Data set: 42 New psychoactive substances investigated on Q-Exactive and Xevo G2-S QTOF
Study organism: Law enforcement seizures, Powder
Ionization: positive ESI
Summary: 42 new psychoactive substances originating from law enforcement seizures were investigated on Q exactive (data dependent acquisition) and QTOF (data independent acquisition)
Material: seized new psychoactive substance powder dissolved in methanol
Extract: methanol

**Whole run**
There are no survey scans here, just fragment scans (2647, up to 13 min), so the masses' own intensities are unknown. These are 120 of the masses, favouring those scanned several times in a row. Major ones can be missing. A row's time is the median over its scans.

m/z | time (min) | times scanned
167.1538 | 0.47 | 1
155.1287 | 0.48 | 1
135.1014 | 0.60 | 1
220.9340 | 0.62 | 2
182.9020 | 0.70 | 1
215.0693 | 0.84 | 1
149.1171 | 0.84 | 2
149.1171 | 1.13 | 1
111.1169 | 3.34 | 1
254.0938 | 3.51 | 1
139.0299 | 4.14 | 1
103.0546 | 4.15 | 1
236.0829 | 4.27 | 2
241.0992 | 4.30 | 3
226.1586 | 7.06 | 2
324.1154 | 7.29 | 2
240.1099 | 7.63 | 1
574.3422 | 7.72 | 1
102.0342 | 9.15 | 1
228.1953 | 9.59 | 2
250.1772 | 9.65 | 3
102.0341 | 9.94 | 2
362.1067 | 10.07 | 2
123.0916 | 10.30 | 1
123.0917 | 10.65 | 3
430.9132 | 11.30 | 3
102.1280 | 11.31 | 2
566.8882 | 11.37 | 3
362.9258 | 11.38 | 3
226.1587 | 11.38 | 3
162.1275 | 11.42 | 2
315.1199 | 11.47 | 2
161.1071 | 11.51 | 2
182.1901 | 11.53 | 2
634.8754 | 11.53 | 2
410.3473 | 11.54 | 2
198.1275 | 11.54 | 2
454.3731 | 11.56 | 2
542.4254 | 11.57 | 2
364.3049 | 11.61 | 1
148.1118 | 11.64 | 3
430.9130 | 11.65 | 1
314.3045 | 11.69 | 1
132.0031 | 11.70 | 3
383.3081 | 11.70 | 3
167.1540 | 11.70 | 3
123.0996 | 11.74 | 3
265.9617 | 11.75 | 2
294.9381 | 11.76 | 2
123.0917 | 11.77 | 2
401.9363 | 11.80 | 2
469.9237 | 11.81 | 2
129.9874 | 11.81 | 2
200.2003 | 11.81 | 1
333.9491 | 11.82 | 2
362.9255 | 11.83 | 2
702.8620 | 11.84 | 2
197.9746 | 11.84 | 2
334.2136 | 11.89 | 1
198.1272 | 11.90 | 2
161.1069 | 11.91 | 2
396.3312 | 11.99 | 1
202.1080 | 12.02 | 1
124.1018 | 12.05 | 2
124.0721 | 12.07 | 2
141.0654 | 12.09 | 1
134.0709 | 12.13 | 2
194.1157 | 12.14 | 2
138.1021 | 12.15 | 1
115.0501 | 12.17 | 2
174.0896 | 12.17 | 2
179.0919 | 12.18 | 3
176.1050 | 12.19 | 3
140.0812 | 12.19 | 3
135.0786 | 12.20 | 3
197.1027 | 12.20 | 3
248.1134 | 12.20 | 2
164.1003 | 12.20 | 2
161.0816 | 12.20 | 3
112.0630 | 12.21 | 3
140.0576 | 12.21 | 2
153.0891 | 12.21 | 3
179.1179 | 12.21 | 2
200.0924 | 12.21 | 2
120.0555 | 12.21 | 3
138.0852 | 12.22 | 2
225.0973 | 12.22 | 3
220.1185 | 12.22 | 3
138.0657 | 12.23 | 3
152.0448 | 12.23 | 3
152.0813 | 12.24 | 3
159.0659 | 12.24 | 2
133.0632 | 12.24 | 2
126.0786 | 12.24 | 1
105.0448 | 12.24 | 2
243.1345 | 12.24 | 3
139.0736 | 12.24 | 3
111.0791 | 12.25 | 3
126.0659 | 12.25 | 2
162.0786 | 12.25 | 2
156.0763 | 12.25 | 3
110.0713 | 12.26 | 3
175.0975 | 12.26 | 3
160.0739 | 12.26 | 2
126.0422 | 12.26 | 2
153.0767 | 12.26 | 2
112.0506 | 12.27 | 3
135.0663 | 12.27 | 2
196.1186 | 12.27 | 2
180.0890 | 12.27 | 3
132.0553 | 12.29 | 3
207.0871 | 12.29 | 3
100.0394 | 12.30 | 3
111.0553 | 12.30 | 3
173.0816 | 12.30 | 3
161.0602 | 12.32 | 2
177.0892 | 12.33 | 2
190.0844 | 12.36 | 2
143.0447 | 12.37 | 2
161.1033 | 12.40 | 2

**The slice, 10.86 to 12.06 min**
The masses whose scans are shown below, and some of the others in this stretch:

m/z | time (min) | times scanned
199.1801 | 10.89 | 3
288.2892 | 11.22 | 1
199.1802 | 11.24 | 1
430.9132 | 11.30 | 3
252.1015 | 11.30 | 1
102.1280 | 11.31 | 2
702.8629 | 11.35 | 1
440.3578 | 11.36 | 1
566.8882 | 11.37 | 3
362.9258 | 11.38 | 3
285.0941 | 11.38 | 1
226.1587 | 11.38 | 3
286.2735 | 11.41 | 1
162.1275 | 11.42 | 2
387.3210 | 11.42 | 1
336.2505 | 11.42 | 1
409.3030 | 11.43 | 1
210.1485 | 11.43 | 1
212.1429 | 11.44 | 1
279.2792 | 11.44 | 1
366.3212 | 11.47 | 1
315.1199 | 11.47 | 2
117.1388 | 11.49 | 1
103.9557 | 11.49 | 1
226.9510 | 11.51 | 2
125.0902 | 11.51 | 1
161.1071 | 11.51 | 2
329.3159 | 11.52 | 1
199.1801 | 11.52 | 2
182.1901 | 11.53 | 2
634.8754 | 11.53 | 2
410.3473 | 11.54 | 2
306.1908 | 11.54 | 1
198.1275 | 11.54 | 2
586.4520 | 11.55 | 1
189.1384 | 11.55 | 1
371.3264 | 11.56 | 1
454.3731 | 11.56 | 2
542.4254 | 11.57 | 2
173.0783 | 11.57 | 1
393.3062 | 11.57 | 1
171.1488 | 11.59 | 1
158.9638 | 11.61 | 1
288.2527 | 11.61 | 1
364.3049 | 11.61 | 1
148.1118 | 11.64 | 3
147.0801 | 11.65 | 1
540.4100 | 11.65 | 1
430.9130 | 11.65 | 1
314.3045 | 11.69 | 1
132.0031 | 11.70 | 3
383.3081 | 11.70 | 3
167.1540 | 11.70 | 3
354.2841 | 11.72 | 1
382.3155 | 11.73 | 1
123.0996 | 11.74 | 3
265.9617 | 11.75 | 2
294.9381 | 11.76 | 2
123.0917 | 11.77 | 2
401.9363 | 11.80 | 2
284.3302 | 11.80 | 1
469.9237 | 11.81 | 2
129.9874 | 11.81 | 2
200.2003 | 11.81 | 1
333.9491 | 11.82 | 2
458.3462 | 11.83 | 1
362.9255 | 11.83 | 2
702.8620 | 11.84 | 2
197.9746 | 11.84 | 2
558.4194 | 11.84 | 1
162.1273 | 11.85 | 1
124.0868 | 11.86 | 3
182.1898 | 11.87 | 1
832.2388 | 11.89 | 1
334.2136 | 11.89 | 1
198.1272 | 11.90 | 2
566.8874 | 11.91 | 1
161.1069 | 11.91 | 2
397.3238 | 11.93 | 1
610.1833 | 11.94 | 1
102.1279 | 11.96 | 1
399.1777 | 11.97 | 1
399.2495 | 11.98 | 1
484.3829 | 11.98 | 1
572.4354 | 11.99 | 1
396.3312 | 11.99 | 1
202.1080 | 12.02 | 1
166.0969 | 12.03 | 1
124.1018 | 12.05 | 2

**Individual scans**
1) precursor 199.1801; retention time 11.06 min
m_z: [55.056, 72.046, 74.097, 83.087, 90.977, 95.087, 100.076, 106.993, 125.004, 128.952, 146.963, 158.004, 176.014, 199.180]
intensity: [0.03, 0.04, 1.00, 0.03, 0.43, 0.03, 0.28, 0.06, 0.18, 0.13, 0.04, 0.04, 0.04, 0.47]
Likely formula C11H22N2O ([M+H]+, ion C11H23N2O+). Confidence 0.92. Likely class: Organic carbonic acids and derivatives.
Chance of each structure for C11H22N2O [M+H]+:
  3-cyclohexyl-1,1-diethylurea, CCN(CC)C(=O)NC1CCCCC1 (0.36)
  something else (0.64)
Annotated peaks:
  72.046 = C3H6NO+
  74.097 = C4H12N+
  100.076 = C5H10NO+
  199.180 = precursor

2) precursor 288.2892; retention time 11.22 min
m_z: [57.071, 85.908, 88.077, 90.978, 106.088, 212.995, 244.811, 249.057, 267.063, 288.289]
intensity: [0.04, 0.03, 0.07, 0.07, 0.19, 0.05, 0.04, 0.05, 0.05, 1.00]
The ion is C17H38NO2+. Confidence 0.95.
Annotated peaks:
  57.071 = C4H9+
  88.077 = C4H10NO+
  106.088 = C4H12NO2+
  288.289 = precursor

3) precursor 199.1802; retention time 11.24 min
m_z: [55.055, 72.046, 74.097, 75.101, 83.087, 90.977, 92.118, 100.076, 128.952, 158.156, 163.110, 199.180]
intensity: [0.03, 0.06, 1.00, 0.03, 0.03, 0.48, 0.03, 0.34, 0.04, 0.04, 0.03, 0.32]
Likely formula C11H22N2O ([M+H]+, ion C11H23N2O+). Confidence 0.92. Likely class: Organic carbonic acids and derivatives.
Chance of each structure for C11H22N2O [M+H]+:
  3-cyclohexyl-1,1-diethylurea, CCN(CC)C(=O)NC1CCCCC1 (0.20)
  something else (0.80)
Annotated peaks:
  72.046 = C3H6NO+
  74.097 = C4H12N+
  100.076 = C5H10NO+
  199.180 = precursor

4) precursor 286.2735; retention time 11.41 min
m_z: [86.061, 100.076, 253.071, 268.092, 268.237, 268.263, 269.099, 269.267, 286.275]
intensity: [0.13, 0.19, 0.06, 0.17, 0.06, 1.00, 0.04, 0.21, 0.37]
The ion is C17H36NO2+. This scan alone may not settle the call. Confidence 0.92.
Annotated peaks:
  86.061 = C4H8NO+
  100.076 = C5H10NO+
  268.263 = C17H34NO+
  286.275 = precursor

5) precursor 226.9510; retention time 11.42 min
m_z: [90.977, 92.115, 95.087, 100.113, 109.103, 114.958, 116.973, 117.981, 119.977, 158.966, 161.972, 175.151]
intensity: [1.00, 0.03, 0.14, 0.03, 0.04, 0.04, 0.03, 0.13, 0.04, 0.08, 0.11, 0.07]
Likely salt cluster ion. Confidence 0.80.

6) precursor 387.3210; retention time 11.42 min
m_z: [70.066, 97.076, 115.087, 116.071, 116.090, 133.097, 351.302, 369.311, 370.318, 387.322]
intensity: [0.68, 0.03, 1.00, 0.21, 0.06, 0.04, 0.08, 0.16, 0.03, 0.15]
Level 3: C21H42N2O4 | [M+H]+ | 3-hydroxyhexadecanoyl ornithine or isomer | CCCCCCCCCCCCCC(O)CC(=O)NC(CCCN)C(=O)O Branching and double-bond position are not determined by this spectrum.
Annotated peaks:
  70.066 = C4H8N+
  115.087 = C5H11N2O+
  116.071 = C5H10NO2+
  133.097 = C5H13N2O2+
  351.302 = C21H39N2O2+
  369.311 = C21H41N2O3+
  387.322 = precursor

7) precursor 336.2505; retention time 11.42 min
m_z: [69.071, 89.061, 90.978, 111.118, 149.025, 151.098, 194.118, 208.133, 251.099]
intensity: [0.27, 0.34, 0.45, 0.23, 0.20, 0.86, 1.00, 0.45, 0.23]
Fragments with one fitting formula: 111.118 C8H15+, 89.061 C4H9O2+, 69.071 C5H9+. Commonly read as 89.061 (polyethylene glycol unit), though other structures fit.

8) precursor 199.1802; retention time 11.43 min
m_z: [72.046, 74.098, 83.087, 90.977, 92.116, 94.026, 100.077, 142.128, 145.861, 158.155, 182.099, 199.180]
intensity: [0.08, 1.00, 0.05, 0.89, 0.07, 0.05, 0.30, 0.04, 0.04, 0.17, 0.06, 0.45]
Ion formula probably C11H23N2O+. Confidence 0.61.
Chance of each structure for C11H22N2O [M+H]+:
  3-cyclohexyl-1,1-diethylurea, CCN(CC)C(=O)NC1CCCCC1 (0.49)
  something else (0.51)
Annotated peaks:
  72.046 = C3H6NO+
  74.098 = C4H12N+
  83.087 = C6H11+
  100.077 = C5H10NO+
  158.155 = C9H20NO+
  199.180 = precursor

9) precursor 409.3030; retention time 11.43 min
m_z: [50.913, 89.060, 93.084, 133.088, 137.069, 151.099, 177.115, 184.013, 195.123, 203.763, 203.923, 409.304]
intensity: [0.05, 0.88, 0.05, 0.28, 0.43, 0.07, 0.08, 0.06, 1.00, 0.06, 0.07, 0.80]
Elutes with scan 6, and the two masses fit one molecule, C21H42N2O4, as [M+H]+ there and [M+Na]+ here. [M+Na]+ of C21H42N2O4; a weak lead is 3-hydroxyhexadecanoyl ornithine, CCCCCCCCCCCCCC(O)CC(=O)NC(CCCN)C(=O)O or something close to it. Confidence 0.53. Likely class: Carboxylic acids and derivatives. Another ion of the same compound would help confirm this.
Annotated peaks:
  137.069 = C5H10N2NaO+
  409.304 = precursor

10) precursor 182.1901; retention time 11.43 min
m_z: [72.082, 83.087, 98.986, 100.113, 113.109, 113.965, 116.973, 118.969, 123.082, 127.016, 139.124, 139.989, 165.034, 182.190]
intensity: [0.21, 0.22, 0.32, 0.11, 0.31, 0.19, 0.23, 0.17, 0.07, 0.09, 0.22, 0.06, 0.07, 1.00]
The ion is C12H24N+.

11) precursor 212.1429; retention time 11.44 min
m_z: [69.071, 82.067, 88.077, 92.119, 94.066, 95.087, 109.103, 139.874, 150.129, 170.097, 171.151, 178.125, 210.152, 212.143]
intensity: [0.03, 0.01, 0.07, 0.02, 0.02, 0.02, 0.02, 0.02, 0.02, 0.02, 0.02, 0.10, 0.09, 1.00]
Ion formula probably C15H18N+.

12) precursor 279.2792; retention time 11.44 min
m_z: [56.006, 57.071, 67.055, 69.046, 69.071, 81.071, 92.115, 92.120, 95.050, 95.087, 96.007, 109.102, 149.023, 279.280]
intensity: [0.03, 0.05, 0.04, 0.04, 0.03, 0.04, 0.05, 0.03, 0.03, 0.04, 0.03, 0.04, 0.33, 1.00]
Fragments with one fitting formula: 109.102 C8H13+, 95.087 C7H11+, 81.071 C6H9+, 69.071 C5H9+, 69.046 C3H5N2+, 67.055 C5H7+, 57.071 C4H9+.

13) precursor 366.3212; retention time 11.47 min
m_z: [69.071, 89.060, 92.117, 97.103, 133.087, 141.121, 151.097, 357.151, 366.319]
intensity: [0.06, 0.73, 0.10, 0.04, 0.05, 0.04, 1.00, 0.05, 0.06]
Fragments with one fitting formula: 89.060 C4H9O2+, 69.071 C5H9+. Commonly read as 89.060 (polyethylene glycol unit), though other structures fit.

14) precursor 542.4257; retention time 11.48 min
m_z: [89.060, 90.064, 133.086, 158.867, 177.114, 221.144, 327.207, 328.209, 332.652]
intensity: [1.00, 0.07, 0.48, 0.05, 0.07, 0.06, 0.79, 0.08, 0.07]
Likely formula C27H56O9 ([M+NH4]+, ion C27H60NO9+). Confidence 0.94. Likely class: Organooxygen compounds.
Chance of each structure for C27H56O9 [M+NH4]+:
  CCCCCCCCCCCOCCOCCOCCOCCOCCOCCOCCOCCO (0.18)
  CCCCCCCCCC(C)OCCOCCOCCOCCOCCOCCOCCOCCO (in silico) (0.10)
  CCCCCCCCC(CC)OCCOCCOCCOCCOCCOCCOCCOCCO (in silico) (0.04)
  something else (0.68)
Annotated peaks:
  89.060 = C4H9O2+
  133.086 = C6H13O3+
  177.114 = C8H17O4+

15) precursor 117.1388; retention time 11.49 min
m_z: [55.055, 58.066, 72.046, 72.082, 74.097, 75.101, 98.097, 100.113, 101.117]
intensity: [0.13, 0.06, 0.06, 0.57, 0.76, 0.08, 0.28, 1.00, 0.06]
Likely formula C6H16N2 ([M+H]+, ion C6H17N2+). Confidence 0.95. Likely class: Organonitrogen compounds.
Chance of each structure for C6H16N2 [M+H]+:
  N',N'-diethylethane-1,2-diamine, CCN(CC)CCN (0.13)
  something else (0.87)
Annotated peaks:
  55.055 = C4H7+
  58.066 = C3H8N+
  72.082 = C4H10N+
  74.097 = C4H12N+
  100.113 = C6H14N+

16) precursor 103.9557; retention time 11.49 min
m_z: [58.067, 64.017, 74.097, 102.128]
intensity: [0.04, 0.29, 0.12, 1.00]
Unassigned.

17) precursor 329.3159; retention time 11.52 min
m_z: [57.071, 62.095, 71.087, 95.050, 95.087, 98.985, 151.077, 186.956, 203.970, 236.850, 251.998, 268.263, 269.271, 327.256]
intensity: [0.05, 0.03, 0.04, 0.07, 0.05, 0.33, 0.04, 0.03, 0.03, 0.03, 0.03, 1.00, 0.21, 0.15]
[M+H]+ of C19H40N2O2; a weak lead is N,N-dimethyl-3-(tetradecanoylamino)propan-1-amine oxide, CCCCCCCCCCCCCC(=O)NCCC[N+](C)(C)[O-] or something close to it. Confidence 0.54. Likely class: Fatty Acyls.
Annotated peaks:
  57.071 = C4H9+
  95.050 = C6H7O+
  95.087 = C7H11+
  268.263 = C17H34NO+

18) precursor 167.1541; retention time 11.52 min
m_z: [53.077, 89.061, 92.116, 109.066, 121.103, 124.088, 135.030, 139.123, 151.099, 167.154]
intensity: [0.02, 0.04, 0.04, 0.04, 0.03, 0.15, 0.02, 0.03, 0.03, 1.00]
Mass differences fit C2H4 to 139.123. Fragments with one fitting formula: 139.123 C8H15N2+, 121.103 C9H13+.

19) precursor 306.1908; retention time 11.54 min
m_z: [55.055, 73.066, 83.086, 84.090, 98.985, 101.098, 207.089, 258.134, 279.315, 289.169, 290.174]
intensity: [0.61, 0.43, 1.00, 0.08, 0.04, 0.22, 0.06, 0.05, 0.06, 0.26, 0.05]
Ion formula probably C14H28NO6+. Confidence 0.62.
Chance of each structure for C14H24O6 [M+NH4]+:
  1,3,10,12-tetraoxacyclooctadecane-2,11-dione, O=C1OCCCCCCOC(=O)OCCCCCCO1 (0.19)
  something else (0.81)
Annotated peaks:
  55.055 = C4H7+
  73.066 = C4H9O+
  83.086 = C6H11+
  101.098 = C6H13O+
  258.134 = C12H20NO5+

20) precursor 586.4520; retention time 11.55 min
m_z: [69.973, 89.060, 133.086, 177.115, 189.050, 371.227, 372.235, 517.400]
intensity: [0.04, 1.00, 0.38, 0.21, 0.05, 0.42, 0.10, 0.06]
Likely formula C29H60O10 ([M+NH4]+, ion C29H64NO10+). Confidence 0.81.
Annotated peaks:
  89.060 = C4H9O2+
  133.086 = C6H13O3+
  177.115 = C8H17O4+
  371.227 = C16H35O9+

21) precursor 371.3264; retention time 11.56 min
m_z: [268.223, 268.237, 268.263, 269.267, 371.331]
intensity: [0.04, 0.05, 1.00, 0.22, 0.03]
Ion formula probably C21H43N2O3+. Confidence 0.77.
Annotated peaks:
  268.263 = C17H34NO+
  371.331 = precursor

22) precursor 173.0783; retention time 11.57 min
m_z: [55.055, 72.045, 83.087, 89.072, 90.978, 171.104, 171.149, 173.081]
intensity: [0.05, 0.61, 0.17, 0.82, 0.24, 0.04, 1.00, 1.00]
Ion formula probably C6H14NaO4+. Another ion of the same compound would help confirm this. Much of the strong signal is not assigned to this ion.

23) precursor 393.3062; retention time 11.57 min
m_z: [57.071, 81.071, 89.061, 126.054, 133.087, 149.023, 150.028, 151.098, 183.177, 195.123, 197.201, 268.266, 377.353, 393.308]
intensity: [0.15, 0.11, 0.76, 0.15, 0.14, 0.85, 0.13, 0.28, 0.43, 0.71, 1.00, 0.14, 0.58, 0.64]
Ion formula probably C21H42N2NaO3+. Confidence 0.55.
Chance of each structure for C21H42N2O3 [M+Na]+:
  Myristamidopropyl betaine, CCCCCCCCCCCCCC(=O)NCCC[N+](C)(C)CC(=O)[O-] (0.18)
  something else (0.82)
Annotated peaks:
  57.071 = C4H9+
  81.071 = C6H9+
  126.054 = C4H9NNaO2+
  183.177 = C12H23O+
  197.201 = C12H25N2+
  268.266 = C17H34NO+
  393.308 = precursor

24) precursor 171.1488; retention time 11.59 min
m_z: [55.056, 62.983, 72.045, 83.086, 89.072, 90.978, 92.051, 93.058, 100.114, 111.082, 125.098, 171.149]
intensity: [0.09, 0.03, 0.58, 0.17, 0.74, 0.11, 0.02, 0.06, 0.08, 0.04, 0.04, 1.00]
[M+H]+ of C9H18N2O, probably 3-Cyclohexyl-1,1-dimethylurea, CN(C)C(=O)NC1CCCCC1. Confidence 0.71.
Chance of each structure for C9H18N2O [M+H]+:
  3-Cyclohexyl-1,1-dimethylurea, CN(C)C(=O)NC1CCCCC1 (0.71)
  something else (0.29)
Annotated peaks:
  55.056 = C4H7+
  72.045 = C3H6NO+
  83.086 = C6H11+ (piece *C1CCCCC1)
  89.072 = C3H9N2O+
  100.114 = C6H14N+ (piece *NC1CCCCC1)
  111.082 = C7H11O+
  125.098 = C8H13O+
  171.149 = precursor

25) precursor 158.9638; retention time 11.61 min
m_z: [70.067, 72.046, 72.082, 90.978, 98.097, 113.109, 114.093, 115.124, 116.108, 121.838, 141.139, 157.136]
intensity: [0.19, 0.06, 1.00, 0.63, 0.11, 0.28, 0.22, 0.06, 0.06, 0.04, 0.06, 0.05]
Not annotated.

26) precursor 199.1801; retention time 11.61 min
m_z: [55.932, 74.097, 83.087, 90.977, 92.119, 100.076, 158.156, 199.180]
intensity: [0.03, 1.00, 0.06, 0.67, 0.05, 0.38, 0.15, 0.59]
Likely formula C11H22N2O ([M+H]+, ion C11H23N2O+). Confidence 0.98. Likely class: Organic carbonic acids and derivatives.
Chance of each structure for C11H22N2O [M+H]+:
  3-cyclohexyl-1,1-diethylurea, CCN(CC)C(=O)NC1CCCCC1 (0.29)
  something else (0.71)
Annotated peaks:
  74.097 = C4H12N+
  83.087 = C6H11+
  100.076 = C5H10NO+
  158.156 = C9H20NO+
  199.180 = precursor

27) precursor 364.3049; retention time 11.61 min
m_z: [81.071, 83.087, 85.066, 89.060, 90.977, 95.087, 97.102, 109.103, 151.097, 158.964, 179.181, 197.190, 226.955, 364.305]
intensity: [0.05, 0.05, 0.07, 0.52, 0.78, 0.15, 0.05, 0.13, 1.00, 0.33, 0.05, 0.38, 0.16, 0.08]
Likely formula C19H38O5 ([M+NH4]+, ion C19H42NO5+). Confidence 0.78.
Annotated peaks:
  81.071 = C6H9+
  83.087 = C6H11+
  85.066 = C5H9O+
  95.087 = C7H11+
  97.102 = C7H13+
  109.103 = C8H13+
  151.097 = C6H15O4+
  179.181 = C13H23+
  197.190 = C13H25O+
  364.305 = precursor

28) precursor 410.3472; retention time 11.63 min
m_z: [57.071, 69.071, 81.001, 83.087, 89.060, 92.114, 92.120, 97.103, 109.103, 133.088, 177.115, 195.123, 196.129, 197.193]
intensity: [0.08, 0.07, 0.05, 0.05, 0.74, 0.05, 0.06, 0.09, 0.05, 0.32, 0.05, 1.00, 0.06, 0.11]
Likely formula C21H44O6 ([M+NH4]+, ion C21H48NO6+). Confidence 0.81.
Annotated peaks:
  57.071 = C4H9+
  69.071 = C5H9+
  83.087 = C6H11+
  97.103 = C7H13+
  109.103 = C8H13+
  195.123 = C8H19O5+

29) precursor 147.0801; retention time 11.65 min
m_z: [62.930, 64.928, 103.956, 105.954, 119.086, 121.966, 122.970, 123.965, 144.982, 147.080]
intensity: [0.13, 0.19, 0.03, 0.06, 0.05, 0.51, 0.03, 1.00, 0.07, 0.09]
Likely inorganic or metal-containing ion. Confidence 0.80.

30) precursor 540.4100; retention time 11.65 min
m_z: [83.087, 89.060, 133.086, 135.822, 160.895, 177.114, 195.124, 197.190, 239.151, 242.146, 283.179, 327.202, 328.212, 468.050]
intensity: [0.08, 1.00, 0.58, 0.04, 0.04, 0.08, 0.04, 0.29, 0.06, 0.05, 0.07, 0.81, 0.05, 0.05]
Likely formula C27H54O9 ([M+NH4]+, ion C27H58NO9+). Confidence 0.94. Likely class: Carboxylic acids and derivatives.
Chance of each structure for C27H54O9 [M+NH4]+:
  CCCCCCCCCCCCCOCCOCCOCCOCCOCCOCCOCC(=O)O (0.27)
  CCCCCCCCCCCCCOC(=O)COCCOCCOCCOCCOCCOCCO (in silico) (0.03)
  something else (0.70)
Annotated peaks:
  83.087 = C6H11+
  89.060 = C4H9O2+
  133.086 = C6H13O3+
  177.114 = C8H17O4+
  195.124 = C8H19O5+
  197.190 = C13H25O+
  239.151 = C10H23O6+
  327.202 = C14H31O8+

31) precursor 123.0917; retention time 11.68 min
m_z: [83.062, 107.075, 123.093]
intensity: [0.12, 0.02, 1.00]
Likely formula C7H10N2 ([M+H]+, ion C7H11N2+). Confidence 0.95.
Annotated peaks:
  83.062 = C4H7N2+
  123.093 = precursor

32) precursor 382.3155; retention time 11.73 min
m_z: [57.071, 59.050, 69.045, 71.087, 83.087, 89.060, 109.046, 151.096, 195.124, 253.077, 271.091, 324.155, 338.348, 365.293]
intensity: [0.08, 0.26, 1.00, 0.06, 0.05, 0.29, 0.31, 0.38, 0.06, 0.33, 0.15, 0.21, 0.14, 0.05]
Fragments with one fitting formula: 89.060 C4H9O2+, 71.087 C5H11+, 69.045 C3H5N2+, 59.050 C3H7O+, 57.071 C4H9+. Commonly read as 89.060 (polyethylene glycol unit), though other structures fit.

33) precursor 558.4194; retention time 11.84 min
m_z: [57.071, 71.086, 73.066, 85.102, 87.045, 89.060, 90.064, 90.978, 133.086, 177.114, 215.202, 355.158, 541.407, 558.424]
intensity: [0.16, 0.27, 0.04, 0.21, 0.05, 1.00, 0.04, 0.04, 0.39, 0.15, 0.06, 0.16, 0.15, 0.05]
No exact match. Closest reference: Polidocanol, CCCCCCCCCCCCOCCOCCOCCOCCOCCOCCOCCOCCOCCO ([M+NH4]+ 600.4681), shifted by -42.0470 (-C3H6). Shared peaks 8, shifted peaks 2. That gives C27H56O10 ([M+NH4]+). The formula is firmer than the structure.
Annotated peaks:
  57.071 = C4H9+
  71.086 = C5H11+
  73.066 = C4H9O+
  85.102 = C6H13+
  87.045 = C4H7O2+
  89.060 = C4H9O2+
  133.086 = C6H13O3+
  177.114 = C8H17O4+
  215.202 = C13H27O2+
  558.424 = precursor

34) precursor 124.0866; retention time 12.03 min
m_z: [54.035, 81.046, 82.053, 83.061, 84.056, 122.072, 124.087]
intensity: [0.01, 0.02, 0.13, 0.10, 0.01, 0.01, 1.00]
The ion is C6H10N3+. Confidence 0.99.
Annotated peaks:
  54.035 = C3H4N+
  81.046 = C4H5N2+
  83.061 = C4H7N2+
  124.087 = precursor

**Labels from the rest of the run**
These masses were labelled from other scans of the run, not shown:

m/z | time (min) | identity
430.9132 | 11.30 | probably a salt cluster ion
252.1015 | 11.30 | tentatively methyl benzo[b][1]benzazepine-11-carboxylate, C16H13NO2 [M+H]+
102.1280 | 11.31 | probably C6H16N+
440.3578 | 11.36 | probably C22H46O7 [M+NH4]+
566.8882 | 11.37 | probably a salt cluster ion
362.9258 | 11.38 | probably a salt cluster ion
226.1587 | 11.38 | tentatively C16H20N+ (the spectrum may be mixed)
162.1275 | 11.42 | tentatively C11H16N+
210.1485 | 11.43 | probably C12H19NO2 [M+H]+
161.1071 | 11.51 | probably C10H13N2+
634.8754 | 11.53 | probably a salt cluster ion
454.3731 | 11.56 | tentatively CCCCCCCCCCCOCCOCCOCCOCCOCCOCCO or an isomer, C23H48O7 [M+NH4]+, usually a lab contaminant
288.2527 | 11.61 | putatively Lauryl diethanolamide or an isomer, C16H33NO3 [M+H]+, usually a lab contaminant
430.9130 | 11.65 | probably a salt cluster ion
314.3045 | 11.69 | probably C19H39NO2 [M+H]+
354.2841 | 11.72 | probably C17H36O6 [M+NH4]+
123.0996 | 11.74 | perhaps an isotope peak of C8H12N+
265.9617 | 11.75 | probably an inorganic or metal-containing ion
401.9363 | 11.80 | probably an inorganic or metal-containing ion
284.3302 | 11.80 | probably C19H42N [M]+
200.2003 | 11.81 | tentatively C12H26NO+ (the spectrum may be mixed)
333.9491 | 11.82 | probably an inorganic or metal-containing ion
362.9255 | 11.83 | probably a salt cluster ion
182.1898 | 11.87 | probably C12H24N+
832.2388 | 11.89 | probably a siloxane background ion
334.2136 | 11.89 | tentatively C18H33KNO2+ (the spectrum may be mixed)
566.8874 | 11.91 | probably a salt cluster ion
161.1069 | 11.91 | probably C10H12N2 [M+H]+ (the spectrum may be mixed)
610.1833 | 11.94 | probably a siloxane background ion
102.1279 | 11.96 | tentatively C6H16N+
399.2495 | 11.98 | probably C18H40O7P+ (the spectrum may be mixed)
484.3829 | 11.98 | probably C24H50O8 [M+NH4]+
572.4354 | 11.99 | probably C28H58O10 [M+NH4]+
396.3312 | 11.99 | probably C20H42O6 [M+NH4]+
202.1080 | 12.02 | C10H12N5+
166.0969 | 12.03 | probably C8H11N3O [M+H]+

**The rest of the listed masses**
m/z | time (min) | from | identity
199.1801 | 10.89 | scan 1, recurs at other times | probably C11H22N2O [M+H]+ (perhaps background, or a peak's tail)
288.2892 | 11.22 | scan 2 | C17H38NO2+
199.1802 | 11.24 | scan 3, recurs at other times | probably C11H22N2O [M+H]+ (perhaps background, or a peak's tail)
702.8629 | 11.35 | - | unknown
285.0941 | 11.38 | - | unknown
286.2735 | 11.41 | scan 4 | probably C17H36NO2+
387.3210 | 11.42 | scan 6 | tentatively 3-hydroxyhexadecanoyl ornithine or an isomer, C21H42N2O4 [M+H]+
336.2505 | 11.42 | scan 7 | unknown
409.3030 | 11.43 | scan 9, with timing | probably [M+Na]+ of the molecule that gives 387.3210 (tentatively 3-hydroxyhexadecanoyl ornithine or an isomer)
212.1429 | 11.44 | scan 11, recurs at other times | tentatively C15H18N+ (perhaps background, or a peak's tail)
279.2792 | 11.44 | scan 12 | unknown
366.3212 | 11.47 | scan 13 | unknown
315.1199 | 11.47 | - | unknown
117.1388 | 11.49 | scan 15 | probably C6H16N2 [M+H]+
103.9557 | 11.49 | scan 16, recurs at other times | unknown (perhaps background, or a peak's tail)
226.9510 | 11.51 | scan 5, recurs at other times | probably a salt cluster ion (perhaps background, or a peak's tail)
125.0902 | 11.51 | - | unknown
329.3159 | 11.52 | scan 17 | tentatively N,N-dimethyl-3-(tetradecanoylamino)propan-1-amine oxide or an isomer, C19H40N2O2 [M+H]+, usually a lab contaminant
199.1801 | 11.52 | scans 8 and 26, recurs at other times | probably C11H22N2O [M+H]+ (perhaps background, or a peak's tail)
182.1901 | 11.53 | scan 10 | probably C12H24N+
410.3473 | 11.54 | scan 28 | probably C21H44O6 [M+NH4]+
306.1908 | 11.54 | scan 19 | tentatively C14H28NO6+
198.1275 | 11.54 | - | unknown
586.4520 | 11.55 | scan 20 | probably C29H60O10 [M+NH4]+
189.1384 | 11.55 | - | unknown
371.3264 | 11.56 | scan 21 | tentatively C21H43N2O3+
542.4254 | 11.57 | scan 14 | probably C27H56O9 [M+NH4]+
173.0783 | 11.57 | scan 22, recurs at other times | tentatively C6H14NaO4+ (the spectrum may be mixed) (perhaps background, or a peak's tail)
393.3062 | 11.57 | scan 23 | tentatively C21H42N2NaO3+
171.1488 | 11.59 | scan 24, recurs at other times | likely 3-Cyclohexyl-1,1-dimethylurea, C9H18N2O [M+H]+ (perhaps background, or a peak's tail)
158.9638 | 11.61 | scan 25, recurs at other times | unknown (perhaps background, or a peak's tail)
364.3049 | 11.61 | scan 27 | probably C19H38O5 [M+NH4]+
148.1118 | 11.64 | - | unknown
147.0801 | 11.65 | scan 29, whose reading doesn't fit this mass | unknown
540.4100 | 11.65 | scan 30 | probably C27H54O9 [M+NH4]+
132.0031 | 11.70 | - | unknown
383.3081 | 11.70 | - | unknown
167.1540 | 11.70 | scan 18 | unknown
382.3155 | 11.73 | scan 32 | unknown
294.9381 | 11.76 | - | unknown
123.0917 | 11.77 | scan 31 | probably C7H10N2 [M+H]+
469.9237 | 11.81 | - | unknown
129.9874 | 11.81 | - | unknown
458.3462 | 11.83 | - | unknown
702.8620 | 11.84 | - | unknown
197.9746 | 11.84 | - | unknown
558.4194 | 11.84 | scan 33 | probably C27H56O10 [M+NH4]+
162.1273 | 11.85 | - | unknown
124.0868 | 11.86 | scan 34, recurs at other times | C6H10N3+ (perhaps background, or a peak's tail)
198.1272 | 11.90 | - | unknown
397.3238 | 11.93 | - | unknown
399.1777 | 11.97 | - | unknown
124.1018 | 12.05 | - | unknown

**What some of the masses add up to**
- At 11.42 min, 2 masses probably come from one molecule, tentatively 3-hydroxyhexadecanoyl ornithine or an isomer (C21H42N2O4): 387.3210 [M+H]+ and 409.3030 [M+Na]+.